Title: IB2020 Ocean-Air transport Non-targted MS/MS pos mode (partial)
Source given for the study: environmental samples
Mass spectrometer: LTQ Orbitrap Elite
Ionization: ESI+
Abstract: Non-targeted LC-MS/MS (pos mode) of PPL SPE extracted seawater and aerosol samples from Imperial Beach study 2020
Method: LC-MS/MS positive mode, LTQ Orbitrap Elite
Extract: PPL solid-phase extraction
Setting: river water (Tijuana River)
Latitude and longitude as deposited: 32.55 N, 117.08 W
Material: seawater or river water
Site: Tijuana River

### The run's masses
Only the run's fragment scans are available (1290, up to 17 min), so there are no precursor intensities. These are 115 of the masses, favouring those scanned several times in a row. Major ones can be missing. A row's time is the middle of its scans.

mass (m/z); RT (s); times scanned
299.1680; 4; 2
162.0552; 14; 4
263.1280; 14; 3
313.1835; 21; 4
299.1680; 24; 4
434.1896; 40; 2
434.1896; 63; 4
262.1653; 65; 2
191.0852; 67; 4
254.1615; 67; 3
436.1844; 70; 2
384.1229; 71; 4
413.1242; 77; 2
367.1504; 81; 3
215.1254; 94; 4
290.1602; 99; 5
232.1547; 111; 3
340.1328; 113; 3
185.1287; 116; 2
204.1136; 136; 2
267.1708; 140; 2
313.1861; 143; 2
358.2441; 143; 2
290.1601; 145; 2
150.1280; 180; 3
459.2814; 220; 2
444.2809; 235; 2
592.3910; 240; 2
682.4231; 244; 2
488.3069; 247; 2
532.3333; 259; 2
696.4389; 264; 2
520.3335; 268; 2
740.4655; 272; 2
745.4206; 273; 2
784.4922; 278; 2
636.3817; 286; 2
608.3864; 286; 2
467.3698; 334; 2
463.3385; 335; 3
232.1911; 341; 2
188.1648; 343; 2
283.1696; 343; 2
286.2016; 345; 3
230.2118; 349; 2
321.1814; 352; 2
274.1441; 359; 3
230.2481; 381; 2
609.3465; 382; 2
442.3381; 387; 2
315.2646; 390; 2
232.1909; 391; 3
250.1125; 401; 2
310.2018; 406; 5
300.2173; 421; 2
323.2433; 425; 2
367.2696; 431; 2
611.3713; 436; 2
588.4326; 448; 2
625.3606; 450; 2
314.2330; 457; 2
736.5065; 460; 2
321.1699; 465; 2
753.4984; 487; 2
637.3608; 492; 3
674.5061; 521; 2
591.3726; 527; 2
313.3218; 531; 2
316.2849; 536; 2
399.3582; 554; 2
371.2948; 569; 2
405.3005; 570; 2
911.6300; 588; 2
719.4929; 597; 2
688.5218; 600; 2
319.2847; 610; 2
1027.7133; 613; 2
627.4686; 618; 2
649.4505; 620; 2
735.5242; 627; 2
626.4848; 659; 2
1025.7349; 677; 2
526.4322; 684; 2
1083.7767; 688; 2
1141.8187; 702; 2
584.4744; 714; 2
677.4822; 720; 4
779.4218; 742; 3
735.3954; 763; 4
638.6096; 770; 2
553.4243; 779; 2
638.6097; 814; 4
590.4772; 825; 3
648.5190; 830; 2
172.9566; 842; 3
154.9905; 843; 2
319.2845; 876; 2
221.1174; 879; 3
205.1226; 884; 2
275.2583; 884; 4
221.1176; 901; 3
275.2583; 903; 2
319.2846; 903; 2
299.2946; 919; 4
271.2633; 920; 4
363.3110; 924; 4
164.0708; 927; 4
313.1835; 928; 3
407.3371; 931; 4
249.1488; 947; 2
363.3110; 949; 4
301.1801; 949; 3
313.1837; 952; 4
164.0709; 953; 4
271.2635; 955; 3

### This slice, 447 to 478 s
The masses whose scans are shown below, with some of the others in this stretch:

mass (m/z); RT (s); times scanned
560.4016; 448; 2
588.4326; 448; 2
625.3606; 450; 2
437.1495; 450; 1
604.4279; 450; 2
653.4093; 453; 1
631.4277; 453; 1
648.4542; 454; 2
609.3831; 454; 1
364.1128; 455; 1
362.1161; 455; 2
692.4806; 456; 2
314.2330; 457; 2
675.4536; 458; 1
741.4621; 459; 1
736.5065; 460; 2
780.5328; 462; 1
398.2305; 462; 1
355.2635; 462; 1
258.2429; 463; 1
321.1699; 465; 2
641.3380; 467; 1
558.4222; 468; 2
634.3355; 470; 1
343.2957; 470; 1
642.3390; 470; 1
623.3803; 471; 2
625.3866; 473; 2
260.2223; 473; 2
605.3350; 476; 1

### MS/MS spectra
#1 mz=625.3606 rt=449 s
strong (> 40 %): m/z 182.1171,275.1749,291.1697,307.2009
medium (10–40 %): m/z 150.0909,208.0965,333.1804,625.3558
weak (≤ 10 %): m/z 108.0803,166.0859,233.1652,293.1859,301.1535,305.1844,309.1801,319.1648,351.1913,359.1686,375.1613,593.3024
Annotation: Ion formula probably C34H49N4O7+.
Annotated peaks: 150.0909: C9H12NO+ | 166.0859: C9H12NO2+ | 182.1171: C10H16NO2+ | 208.0965: C11H14NO3+ | 275.1749: C16H23N2O2+ | 291.1697: C16H23N2O3+ | 293.1859: C16H25N2O3+ | 301.1535: C17H21N2O3+ | 305.1844: C17H25N2O3+ | 307.2009: C17H27N2O3+ | 333.1804: C18H25N2O4+ | 351.1913: C18H27N2O5+ | 625.3558: C34H49N4O7+ precursor

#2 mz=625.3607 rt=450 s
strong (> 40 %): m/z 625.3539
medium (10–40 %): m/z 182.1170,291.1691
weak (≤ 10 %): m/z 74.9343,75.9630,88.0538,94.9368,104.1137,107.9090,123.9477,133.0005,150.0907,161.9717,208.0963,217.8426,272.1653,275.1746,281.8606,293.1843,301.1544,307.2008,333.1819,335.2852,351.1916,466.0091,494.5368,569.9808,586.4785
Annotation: Ion formula probably C34H49N4O7+.
Annotated peaks: 150.0907: C9H12NO+ | 182.1170: C10H16NO2+ | 208.0963: C11H14NO3+ | 275.1746: C16H23N2O2+ | 291.1691: C16H23N2O3+ | 293.1843: C16H25N2O3+ | 301.1544: C17H21N2O3+ | 307.2008: C17H27N2O3+ | 333.1819: C21H23N3O+• | 351.1916: C18H27N2O5+ | 625.3539: C34H49N4O7+ precursor

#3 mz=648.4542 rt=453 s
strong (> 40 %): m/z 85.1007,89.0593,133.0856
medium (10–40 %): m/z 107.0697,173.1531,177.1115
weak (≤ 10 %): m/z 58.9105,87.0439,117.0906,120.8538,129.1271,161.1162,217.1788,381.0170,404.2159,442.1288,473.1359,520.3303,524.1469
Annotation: Tentatively CCCCCCOCCOCCOCCOCCOCCOCCOCCOCCOCCOCCOCCOCCO (C30H62O13, [M+NH4]+). Likely class: Organooxygen compounds.
Annotated peaks: 85.1007: C6H13+ | 87.0439: C4H7O2+ | 89.0593: C4H9O2+ | 107.0697: C4H11O3+ | 117.0906: C6H13O2+ | 129.1271: C8H17O+ | 133.0856: C6H13O3+ | 161.1162: C8H17O3+ | 173.1531: C10H21O2+ | 177.1115: C8H17O4+ | 217.1788: C12H25O3+
Chance of each structure for C30H62O13 [M+NH4]+: CCCCCCOCCOCCOCCOCCOCCOCCOCCOCCOCCOCCOCCOCCO (0.52) | CCC(C)CCOCCOCCOCCOCCOCCOCCOCCOCCOCCOCCOCCOCCO (in silico) (0.03) | not listed (0.45)

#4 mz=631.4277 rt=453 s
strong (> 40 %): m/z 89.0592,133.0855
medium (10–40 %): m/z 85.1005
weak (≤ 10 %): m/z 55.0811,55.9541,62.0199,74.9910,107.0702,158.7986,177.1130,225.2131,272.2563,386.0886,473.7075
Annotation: Elutes with scan 3, and the two masses fit one molecule, C30H62O13, as [M+NH4]+ there and [M+H]+ here. Tentatively CCCCCCOCCOCCOCCOCCOCCOCCOCCOCCOCCOCCOCCOCCO (C30H62O13, [M+H]+). Likely class: Organooxygen compounds.
Annotated peaks: 85.1005: C6H13+ | 89.0592: C4H9O2+ | 107.0702: C4H11O3+ | 133.0855: C6H13O3+
Chance of each structure for C30H62O13 [M+H]+: CCCCCCOCCOCCOCCOCCOCCOCCOCCOCCOCCOCCOCCOCCO (0.51) | not listed (0.49)

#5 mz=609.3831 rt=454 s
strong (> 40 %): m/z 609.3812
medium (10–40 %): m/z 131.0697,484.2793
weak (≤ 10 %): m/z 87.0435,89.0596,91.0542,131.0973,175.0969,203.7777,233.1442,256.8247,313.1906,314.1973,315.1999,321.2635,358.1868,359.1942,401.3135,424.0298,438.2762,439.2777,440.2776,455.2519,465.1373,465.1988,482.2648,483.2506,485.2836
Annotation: The ion is C28H58NaO12+. This ion alone may not settle the call.

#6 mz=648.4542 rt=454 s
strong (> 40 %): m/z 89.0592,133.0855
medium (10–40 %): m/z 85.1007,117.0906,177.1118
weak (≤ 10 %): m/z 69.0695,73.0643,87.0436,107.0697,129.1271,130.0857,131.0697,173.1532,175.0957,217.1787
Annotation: Tentatively CCCCCCOCCOCCOCCOCCOCCOCCOCCOCCOCCOCCOCCOCCO (C30H62O13, [M+NH4]+). Likely class: Organooxygen compounds.
Annotated peaks: 73.0643: C4H9O+ | 85.1007: C6H13+ | 87.0436: C4H7O2+ | 89.0592: C4H9O2+ | 107.0697: C4H11O3+ | 117.0906: C6H13O2+ | 129.1271: C8H17O+ | 133.0855: C6H13O3+ | 173.1532: C10H21O2+ | 177.1118: C8H17O4+
Chance of each structure for C30H62O13 [M+NH4]+: CCCCCCOCCOCCOCCOCCOCCOCCOCCOCCOCCOCCOCCOCCO (0.53) | CCC(C)CCOCCOCCOCCOCCOCCOCCOCCOCCOCCOCCOCCOCCO (in silico) (0.03) | not listed (0.44)

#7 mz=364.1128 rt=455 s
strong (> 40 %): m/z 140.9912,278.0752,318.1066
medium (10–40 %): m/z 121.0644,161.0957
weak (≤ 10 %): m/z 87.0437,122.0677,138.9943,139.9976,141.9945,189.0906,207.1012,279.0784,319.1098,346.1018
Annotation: Ion formula probably C19H21ClNO4+. The selected precursor is its M+2 isotope peak.

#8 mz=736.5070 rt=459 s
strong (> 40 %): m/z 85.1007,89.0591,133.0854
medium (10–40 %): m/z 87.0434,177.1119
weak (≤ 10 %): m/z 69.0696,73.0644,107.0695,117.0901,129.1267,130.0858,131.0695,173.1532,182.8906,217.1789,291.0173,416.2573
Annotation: Likely formula C34H70O15 ([M+NH4]+, ion C34H74NO15+). Likely class: Organooxygen compounds.
Annotated peaks: 69.0696: C5H9+ | 73.0644: C4H9O+ | 85.1007: C6H13+ | 87.0434: C4H7O2+ | 89.0591: C4H9O2+ | 107.0695: C4H11O3+ | 117.0901: C6H13O2+ | 129.1267: C8H17O+ | 133.0854: C6H13O3+ | 173.1532: C10H21O2+ | 177.1119: C8H17O4+
Chance of each structure for C34H70O15 [M+NH4]+: CCCCCCOCCOCCOCCOCCOCCOCCOCCOCCOCCOCCOCCOCCOCCOCCO (in silico) (0.16) | not listed (0.84)

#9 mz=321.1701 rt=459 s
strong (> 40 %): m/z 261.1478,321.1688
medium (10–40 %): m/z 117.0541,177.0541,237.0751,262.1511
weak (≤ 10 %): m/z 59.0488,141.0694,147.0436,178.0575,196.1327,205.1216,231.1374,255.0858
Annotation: Likely formula C18H24O5 ([M+H]+, ion C18H25O5+).
Annotated peaks: 59.0488: C3H7O+ | 117.0541: C5H9O3+ | 147.0436: C9H7O2+ | 177.0541: C10H9O3+ | 231.1374: C15H19O2+ (loss of C3H6O3) | 237.0751: C12H13O5+ (loss of C6H12) | 261.1478: C16H21O3+ (loss of C2H4O2) | 321.1688: C18H25O5+ precursor

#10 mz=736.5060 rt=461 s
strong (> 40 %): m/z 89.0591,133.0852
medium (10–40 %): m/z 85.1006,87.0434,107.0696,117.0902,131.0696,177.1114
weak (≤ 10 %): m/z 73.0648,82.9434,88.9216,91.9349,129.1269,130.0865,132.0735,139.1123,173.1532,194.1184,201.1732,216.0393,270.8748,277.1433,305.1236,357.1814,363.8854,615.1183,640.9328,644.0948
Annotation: Likely formula C34H70O15 ([M+NH4]+, ion C34H74NO15+). Likely class: Organooxygen compounds.
Annotated peaks: 73.0648: C4H9O+ | 85.1006: C6H13+ | 87.0434: C4H7O2+ | 89.0591: C4H9O2+ | 107.0696: C4H11O3+ | 117.0902: C6H13O2+ | 129.1269: C8H17O+ | 131.0696: C6H11O3+ | 133.0852: C6H13O3+ | 177.1114: C8H17O4+ | 277.1433: C16H21O4+
Chance of each structure for C34H70O15 [M+NH4]+: CCCCCCOCCOCCOCCOCCOCCOCCOCCOCCOCCOCCOCCOCCOCCOCCO (in silico) (0.16) | not listed (0.84)

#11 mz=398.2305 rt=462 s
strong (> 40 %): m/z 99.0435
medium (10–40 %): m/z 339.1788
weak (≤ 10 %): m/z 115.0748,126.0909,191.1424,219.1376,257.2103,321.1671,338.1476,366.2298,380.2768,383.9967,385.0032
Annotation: By mass alone: 115.0748 C6H11O2+, 99.0435 C5H7O2+.

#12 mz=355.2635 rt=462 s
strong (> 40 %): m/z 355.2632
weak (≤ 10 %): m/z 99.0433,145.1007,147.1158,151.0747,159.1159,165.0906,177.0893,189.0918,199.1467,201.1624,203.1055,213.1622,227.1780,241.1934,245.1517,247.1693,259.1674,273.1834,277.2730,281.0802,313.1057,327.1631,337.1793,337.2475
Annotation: Ion formula probably C24H35O2+. This scan alone may not settle the call.
Annotated peaks: 99.0433: C5H7O2+ | 145.1007: C11H13+ | 147.1158: C11H15+ | 151.0747: C9H11O2+ | 159.1159: C12H15+ | 165.0906: C10H13O2+ | 199.1467: C15H19+ | 201.1624: C15H21+ | 203.1055: C13H15O2+ | 213.1622: C16H21+ | 227.1780: C17H23+ | 241.1934: C18H25+ | 245.1517: C16H21O2+ | 247.1693: C16H23O2+ | 259.1674: C17H23O2+ (loss of C7H12) | 273.1834: C18H25O2+ (loss of C6H10) | 355.2632: C24H35O2+ precursor

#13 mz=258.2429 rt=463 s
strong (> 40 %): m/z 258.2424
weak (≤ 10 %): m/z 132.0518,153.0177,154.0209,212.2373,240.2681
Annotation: The ion is C15H32NO2+.

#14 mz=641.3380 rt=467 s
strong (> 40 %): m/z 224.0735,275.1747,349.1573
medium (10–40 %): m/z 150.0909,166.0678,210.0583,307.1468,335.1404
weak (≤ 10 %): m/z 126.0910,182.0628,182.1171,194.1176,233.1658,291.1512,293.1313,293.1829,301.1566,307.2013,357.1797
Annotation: Ion formula probably C34H49N4O6S+.
Annotated peaks: 150.0909: C9H12NO+ | 166.0678: C9H12NS+ | 182.0628: C9H12NOS+ | 182.1171: C10H16NO2+ | 194.1176: C11H16NO2+ | 224.0735: C11H14NO2S+ | 275.1747: C16H23N2O2+ | 291.1512: C16H23N2OS+ | 307.2013: C17H27N2O3+

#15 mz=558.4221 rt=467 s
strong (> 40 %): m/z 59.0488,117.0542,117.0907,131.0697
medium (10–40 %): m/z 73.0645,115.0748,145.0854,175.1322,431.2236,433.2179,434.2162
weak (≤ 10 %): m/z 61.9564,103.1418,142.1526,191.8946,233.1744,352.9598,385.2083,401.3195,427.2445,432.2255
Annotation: [M+NH4]+ of C27H56O10, probably PPG (9), CC(O)COC(C)COC(C)COC(C)COC(C)COC(C)COC(C)COC(C)COC(C)CO. Likely class: Organooxygen compounds.
Annotated peaks: 59.0488: C3H7O+ | 73.0645: C4H9O+ | 115.0748: C6H11O2+ | 117.0542: C5H9O3+ | 117.0907: C6H13O2+ | 131.0697: C6H11O3+ | 145.0854: C7H13O3+ | 175.1322: C9H19O3+ | 233.1744: C12H25O4+
Chance of each structure for C27H56O10 [M+NH4]+: PPG (9), CC(O)COC(C)COC(C)COC(C)COC(C)COC(C)COC(C)COC(C)COC(C)CO (0.75) | not listed (0.25)

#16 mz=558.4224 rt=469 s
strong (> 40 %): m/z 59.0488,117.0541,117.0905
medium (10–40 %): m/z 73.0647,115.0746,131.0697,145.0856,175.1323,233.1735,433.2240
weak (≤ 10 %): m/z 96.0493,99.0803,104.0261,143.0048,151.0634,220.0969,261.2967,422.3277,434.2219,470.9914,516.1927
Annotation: [M+NH4]+ of C27H56O10, probably PPG (9), CC(O)COC(C)COC(C)COC(C)COC(C)COC(C)COC(C)COC(C)COC(C)CO. Likely class: Organooxygen compounds.
Annotated peaks: 59.0488: C3H7O+ | 73.0647: C4H9O+ | 99.0803: C6H11O+ | 115.0746: C6H11O2+ | 117.0541: C5H9O3+ | 117.0905: C6H13O2+ | 131.0697: C6H11O3+ | 145.0856: C7H13O3+ | 175.1323: C9H19O3+ | 220.0969: C12H14NO3+ | 233.1735: C12H25O4+
Chance of each structure for C27H56O10 [M+NH4]+: PPG (9), CC(O)COC(C)COC(C)COC(C)COC(C)COC(C)COC(C)COC(C)COC(C)CO (0.75) | not listed (0.25)

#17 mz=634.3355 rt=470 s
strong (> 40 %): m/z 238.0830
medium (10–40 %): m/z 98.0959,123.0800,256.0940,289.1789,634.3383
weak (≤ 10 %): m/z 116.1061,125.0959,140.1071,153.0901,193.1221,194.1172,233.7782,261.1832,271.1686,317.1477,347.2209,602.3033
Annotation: Ranked ion formulas (unconfirmed): C35H49NNaO8+, score 0.29. By mass alone: 123.0800 C8H11O+, 98.0959 C6H12N+.

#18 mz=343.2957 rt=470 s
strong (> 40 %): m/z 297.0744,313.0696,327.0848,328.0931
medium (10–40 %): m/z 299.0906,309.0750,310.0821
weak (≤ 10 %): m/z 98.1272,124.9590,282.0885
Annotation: The ion is C19H39N2O3+. This scan alone may not settle the call.

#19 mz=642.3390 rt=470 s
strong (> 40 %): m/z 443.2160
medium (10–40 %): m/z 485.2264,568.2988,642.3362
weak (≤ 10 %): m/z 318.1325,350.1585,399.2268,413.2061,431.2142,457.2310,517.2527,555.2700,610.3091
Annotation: Ranked ion formulas (unconfirmed): C34H48N3O9+, score 0.12.

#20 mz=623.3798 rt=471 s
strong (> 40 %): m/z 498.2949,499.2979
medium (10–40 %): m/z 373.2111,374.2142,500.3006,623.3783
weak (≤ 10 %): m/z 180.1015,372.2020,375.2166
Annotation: Ion formula probably C35H51N4O6+.
Annotated peaks: 373.2111: C21H29N2O4+ | 374.2142: C16H30N4O6+• | 498.2949: C28H40N3O5+ | 623.3783: C35H51N4O6+ precursor

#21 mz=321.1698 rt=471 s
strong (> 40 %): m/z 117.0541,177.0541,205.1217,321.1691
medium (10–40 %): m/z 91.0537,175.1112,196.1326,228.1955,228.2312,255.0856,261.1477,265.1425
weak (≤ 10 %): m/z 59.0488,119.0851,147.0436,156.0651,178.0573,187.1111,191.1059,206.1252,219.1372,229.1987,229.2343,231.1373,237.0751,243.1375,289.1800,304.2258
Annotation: Ion formula probably C18H25O5+. This scan alone may not settle the call.
Annotated peaks: 59.0488: C3H7O+ | 91.0537: C7H7+ | 117.0541: C5H9O3+ | 147.0436: C9H7O2+ | 175.1112: C12H15O+ | 177.0541: C10H9O3+ | 187.1111: C13H15O+ | 205.1217: C13H17O2+ | 219.1372: C14H19O2+ | 231.1373: C15H19O2+ (loss of C3H6O3) | 237.0751: C12H13O5+ (loss of C6H12) | 261.1477: C16H21O3+ (loss of C2H4O2) | 265.1425: C15H21O4+ (loss of C3H4O) | 321.1691: C18H25O5+ precursor

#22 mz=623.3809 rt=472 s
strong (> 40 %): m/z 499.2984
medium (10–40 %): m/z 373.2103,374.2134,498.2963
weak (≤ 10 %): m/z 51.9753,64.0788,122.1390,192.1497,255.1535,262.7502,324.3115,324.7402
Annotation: Ion formula probably C35H51N4O6+.

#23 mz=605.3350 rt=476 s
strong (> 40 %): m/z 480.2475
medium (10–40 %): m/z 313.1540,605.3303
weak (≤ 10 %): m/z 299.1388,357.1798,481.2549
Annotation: Ranked ion formulas (unconfirmed): C29H50N4NaO6S+, score 0.12.

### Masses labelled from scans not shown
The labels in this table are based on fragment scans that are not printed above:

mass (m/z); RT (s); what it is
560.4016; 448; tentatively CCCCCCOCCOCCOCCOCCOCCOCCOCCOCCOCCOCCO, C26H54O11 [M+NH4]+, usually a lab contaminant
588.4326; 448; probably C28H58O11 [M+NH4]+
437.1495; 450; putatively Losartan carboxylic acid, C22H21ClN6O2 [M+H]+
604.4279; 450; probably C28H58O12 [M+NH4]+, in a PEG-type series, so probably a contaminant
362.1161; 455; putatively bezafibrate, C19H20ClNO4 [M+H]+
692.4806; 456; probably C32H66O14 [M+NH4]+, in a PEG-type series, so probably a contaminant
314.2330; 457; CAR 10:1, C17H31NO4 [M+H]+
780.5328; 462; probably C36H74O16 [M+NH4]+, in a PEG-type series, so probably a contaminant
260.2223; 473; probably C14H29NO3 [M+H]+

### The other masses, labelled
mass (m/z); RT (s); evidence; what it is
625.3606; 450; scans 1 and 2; tentatively C34H49N4O7+
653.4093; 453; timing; probably [M+Na]+ of the molecule that gives 631.4277 (tentatively CCCCCCOCCOCCOCCOCCOCCOCCOCCOCCOCCOCCOCCOCCO), usually a lab contaminant
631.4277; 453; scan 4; tentatively CCCCCCOCCOCCOCCOCCOCCOCCOCCOCCOCCOCCOCCOCCO, C30H62O13 [M+H]+, usually a lab contaminant
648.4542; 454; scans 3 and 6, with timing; probably [M+NH4]+ of the molecule that gives 631.4277 (tentatively CCCCCCOCCOCCOCCOCCOCCOCCOCCOCCOCCOCCOCCOCCO), usually a lab contaminant
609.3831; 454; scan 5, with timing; probably [M+Na]+ of the molecule that gives 604.4279 (C28H58O12), in a PEG-type series, so probably a contaminant
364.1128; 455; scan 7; perhaps an isotope peak of C19H21ClNO4+
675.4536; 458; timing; probably [M+H]+ of the molecule that gives 692.4806 (C32H66O14), in a PEG-type series, so probably a contaminant
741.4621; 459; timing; probably [M+Na]+ of the molecule that gives 736.5065 (C34H70O15), in a PEG-type series, so probably a contaminant
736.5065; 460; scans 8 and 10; probably C34H70O15 [M+NH4]+, in a PEG-type series, so probably a contaminant
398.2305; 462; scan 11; no label
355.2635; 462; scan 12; tentatively C24H35O2+
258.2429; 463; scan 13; probably C15H32NO2+
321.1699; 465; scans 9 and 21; probably C18H24O5 [M+H]+
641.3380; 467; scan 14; tentatively C34H49N4O6S+
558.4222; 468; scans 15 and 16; likely PPG (9), C27H56O10 [M+NH4]+, usually a lab contaminant
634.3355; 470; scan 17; no label
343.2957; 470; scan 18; probably C19H39N2O3+
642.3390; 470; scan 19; no label
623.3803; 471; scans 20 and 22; tentatively C35H51N4O6+
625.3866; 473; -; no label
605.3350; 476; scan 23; no label

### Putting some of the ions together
- At 450 s, 2 masses probably come from one molecule, C28H58O12, in a PEG-type series, so probably a contaminant: 604.4279 [M+NH4]+ and 609.3831 [M+Na]+.
- At 453 s, 3 masses probably come from one molecule, tentatively CCCCCCOCCOCCOCCOCCOCCOCCOCCOCCOCCOCCOCCOCCO (C30H62O13), usually a lab contaminant: 631.4277 [M+H]+, 653.4093 [M+Na]+ and 648.4542 [M+NH4]+.
- At 456 s, 2 masses probably come from one molecule, C32H66O14, in a PEG-type series, so probably a contaminant: 692.4806 [M+NH4]+ and 675.4536 [M+H]+.
- At 460 s, 2 masses probably come from one molecule, C34H70O15, in a PEG-type series, so probably a contaminant: 736.5065 [M+NH4]+ and 741.4621 [M+Na]+.